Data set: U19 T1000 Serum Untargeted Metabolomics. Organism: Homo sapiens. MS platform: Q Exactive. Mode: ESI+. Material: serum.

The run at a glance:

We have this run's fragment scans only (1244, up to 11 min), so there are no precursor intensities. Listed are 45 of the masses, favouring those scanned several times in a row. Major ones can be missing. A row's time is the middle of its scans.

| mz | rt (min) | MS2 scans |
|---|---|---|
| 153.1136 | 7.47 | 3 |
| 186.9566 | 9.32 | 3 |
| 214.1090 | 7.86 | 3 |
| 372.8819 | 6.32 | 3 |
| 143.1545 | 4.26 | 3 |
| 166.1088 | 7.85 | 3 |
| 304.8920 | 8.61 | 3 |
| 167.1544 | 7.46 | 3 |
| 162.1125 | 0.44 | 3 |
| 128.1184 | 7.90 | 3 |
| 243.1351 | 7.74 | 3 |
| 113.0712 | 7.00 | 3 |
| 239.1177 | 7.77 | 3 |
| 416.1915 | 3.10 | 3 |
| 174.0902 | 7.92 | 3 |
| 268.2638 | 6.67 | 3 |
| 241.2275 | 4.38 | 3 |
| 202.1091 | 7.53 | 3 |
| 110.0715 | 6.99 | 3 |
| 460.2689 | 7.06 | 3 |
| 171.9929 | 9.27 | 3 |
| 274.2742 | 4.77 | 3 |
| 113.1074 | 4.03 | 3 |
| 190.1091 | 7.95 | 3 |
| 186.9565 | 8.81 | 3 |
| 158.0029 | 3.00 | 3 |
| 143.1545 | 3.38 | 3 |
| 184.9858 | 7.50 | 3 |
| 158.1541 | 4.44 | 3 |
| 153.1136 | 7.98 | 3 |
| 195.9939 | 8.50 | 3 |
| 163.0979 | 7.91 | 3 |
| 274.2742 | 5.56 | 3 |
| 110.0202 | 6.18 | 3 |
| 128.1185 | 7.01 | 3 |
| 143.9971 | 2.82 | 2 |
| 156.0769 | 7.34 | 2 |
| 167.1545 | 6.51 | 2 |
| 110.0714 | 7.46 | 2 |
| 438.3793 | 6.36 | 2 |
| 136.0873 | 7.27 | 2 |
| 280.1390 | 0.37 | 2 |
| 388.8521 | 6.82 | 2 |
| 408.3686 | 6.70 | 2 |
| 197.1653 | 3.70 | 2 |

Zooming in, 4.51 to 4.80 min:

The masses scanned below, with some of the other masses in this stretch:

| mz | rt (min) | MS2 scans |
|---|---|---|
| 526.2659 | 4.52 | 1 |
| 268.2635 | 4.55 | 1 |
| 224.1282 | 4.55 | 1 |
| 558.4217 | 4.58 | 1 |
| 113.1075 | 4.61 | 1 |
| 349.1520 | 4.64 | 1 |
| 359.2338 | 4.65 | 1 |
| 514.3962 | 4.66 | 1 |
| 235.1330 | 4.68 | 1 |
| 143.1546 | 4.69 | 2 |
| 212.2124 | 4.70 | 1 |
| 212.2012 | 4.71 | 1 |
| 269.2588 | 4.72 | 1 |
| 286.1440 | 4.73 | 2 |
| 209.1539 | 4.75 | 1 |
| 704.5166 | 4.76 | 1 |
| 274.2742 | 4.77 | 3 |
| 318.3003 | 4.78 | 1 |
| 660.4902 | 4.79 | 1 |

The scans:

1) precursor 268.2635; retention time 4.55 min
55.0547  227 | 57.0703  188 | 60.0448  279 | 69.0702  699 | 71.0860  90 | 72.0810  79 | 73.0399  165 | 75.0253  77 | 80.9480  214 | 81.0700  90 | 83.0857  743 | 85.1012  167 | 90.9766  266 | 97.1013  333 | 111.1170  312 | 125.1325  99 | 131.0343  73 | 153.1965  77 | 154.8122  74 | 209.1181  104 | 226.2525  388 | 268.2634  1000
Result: Ion formula C17H34NO+; adduct and structure open. This scan alone may not settle the call.
Fragment ions: 268.2634 = precursor; 226.2525 = C15H32N+ loss of C2H2O; 125.1325 = C9H17+ loss of C8H17NO; 111.1170 = C8H15+ loss of C9H19NO; 97.1013 = C7H13+ loss of C10H21NO; 85.1012 = C6H13+ loss of C11H21NO; 83.0857 = C6H11+ loss of C11H23NO; 81.0700 = C6H9+ loss of C11H25NO; 72.0810 = C4H10N+ loss of C13H24O; 71.0860 = C5H11+ loss of C12H23NO; 69.0702 = C5H9+ loss of C12H25NO; 60.0448 = C2H6NO+; 57.0703 = C4H9+; 55.0547 = C4H7+

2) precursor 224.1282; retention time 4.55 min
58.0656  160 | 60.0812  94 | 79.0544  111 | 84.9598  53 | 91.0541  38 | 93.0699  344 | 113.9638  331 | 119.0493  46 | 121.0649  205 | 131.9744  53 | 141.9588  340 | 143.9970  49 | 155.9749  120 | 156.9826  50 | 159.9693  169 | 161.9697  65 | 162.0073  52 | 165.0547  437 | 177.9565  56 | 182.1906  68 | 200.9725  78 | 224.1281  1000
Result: Ion formula C12H18NO3+; adduct and structure open.

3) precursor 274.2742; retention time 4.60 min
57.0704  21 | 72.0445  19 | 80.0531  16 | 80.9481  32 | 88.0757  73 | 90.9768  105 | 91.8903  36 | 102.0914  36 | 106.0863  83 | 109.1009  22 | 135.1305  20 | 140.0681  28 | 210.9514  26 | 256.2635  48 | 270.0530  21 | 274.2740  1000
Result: Ion formula C16H36NO2+; adduct and structure open. Class: Fatty Acyls.
Fragment ions: 274.2740 = precursor; 256.2635 = C16H34NO+ loss of H2O; 109.1009 = C8H13+; 57.0704 = C4H9+

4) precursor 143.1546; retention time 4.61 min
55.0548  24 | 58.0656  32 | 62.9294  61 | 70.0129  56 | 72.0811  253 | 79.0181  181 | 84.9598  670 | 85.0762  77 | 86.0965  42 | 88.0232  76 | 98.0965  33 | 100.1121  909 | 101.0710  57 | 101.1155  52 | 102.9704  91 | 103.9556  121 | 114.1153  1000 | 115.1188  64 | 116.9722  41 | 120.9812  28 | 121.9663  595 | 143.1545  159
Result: Ion C8H19N2+, likely [M+H]+ of C8H18N2; structure open.
Fragment ions: 143.1545 = precursor; 100.1121 = C6H14N+ loss of C2H5N; 86.0965 = C5H12N+ loss of C3H7N; 85.0762 = C4H9N2+ loss of C4H10; 72.0811 = C4H10N+ loss of C4H9N

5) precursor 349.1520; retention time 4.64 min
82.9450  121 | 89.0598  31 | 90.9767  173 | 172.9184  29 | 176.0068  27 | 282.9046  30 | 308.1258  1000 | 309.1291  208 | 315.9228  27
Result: Tentative composition C19H22N2NaO3+. This ion alone may not settle the call.
Fragment ions: 308.1258 = C17H19NNaO3+ loss of C2H3N

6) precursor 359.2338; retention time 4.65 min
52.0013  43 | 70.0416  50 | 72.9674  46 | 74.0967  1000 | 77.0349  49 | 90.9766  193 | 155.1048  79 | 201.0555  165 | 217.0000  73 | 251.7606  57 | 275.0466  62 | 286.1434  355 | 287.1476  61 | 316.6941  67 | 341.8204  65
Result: Tentative composition C21H31N2O3+. This ion alone may not settle the call.
Fragment ions: 286.1434 = C17H20NO3+ loss of C4H11N; 201.0555 = C12H9O3+ loss of C9H22N2; 74.0967 = C4H12N+

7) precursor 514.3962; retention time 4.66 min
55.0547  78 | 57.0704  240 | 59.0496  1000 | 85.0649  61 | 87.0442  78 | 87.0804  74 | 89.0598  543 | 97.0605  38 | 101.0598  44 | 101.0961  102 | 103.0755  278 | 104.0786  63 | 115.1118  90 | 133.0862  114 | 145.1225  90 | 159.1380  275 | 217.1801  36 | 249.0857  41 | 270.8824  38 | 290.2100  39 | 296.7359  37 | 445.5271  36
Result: Tentative composition C25H56NO9+.
Fragment ions: 159.1380 = C9H19O2+; 145.1225 = C8H17O2+; 133.0862 = C6H13O3+; 115.1118 = C7H15O+; 103.0755 = C5H11O2+; 101.0961 = C6H13O+; 101.0598 = C5H9O2+; 89.0598 = C4H9O2+; 87.0804 = C5H11O+; 87.0442 = C4H7O2+; 85.0649 = C5H9O+; 59.0496 = C3H7O+; 57.0704 = C4H9+; 55.0547 = C4H7+

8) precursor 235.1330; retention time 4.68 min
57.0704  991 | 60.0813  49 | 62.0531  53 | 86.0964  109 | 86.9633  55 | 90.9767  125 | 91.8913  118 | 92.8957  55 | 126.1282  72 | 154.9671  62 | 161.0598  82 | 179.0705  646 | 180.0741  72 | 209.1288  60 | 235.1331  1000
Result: Neutral losses: C4H8 to 179.0705. Small ions: 126.1282 C8H16N+, 86.0964 C5H12N+, 57.0704 C4H9+.

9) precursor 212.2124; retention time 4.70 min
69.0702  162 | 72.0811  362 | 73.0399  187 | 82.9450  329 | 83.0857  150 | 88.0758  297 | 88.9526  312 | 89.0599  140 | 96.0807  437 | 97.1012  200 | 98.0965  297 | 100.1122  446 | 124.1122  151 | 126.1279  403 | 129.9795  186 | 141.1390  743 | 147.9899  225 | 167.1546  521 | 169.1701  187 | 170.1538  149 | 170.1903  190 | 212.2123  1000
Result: Ion C12H26N3+, likely [M+H]+ of C12H25N3; structure open.
Fragment ions: 212.2123 = precursor; 170.1903 = C11H24N+ loss of CH2N2; 169.1701 = C10H21N2+ loss of C2H5N; 167.1546 = C10H19N2+ loss of C2H7N; 141.1390 = C8H17N2+ loss of C4H9N; 126.1279 = C8H16N+ loss of C4H10N2; 124.1122 = C8H14N+ loss of C4H12N2; 100.1122 = C6H14N+ loss of C6H12N2; 98.0965 = C6H12N+ loss of C6H14N2; 97.1012 = C7H13+ loss of C5H13N3; 96.0807 = C6H10N+ loss of C6H16N2; 83.0857 = C6H11+ loss of C6H15N3; 72.0811 = C4H10N+ loss of C8H16N2; 69.0702 = C5H9+ loss of C7H17N3

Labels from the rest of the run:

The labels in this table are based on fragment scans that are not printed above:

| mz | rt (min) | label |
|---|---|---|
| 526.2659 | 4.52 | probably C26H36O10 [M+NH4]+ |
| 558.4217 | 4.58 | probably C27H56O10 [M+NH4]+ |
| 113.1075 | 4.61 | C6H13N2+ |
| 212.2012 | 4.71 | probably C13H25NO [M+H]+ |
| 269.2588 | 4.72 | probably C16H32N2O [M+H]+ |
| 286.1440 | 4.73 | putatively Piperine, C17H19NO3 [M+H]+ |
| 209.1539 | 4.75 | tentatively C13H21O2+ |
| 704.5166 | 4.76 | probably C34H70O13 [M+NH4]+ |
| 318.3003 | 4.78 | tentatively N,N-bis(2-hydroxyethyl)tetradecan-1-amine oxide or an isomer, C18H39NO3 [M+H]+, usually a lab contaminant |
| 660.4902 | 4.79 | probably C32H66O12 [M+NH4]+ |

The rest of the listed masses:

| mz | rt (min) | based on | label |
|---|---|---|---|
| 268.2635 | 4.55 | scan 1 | probably C17H34NO+ |
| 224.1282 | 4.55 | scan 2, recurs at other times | probably C12H18NO3+ (perhaps background, or a peak's tail) |
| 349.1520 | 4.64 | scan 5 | tentatively C19H22N2NaO3+ |
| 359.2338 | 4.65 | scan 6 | tentatively C21H31N2O3+ |
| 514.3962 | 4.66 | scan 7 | tentatively C25H56NO9+ |
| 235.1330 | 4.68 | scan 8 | unknown |
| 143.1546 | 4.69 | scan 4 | probably C8H18N2 [M+H]+ |
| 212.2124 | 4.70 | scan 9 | probably C12H25N3 [M+H]+ |
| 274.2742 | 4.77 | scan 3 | C16H36NO2+ |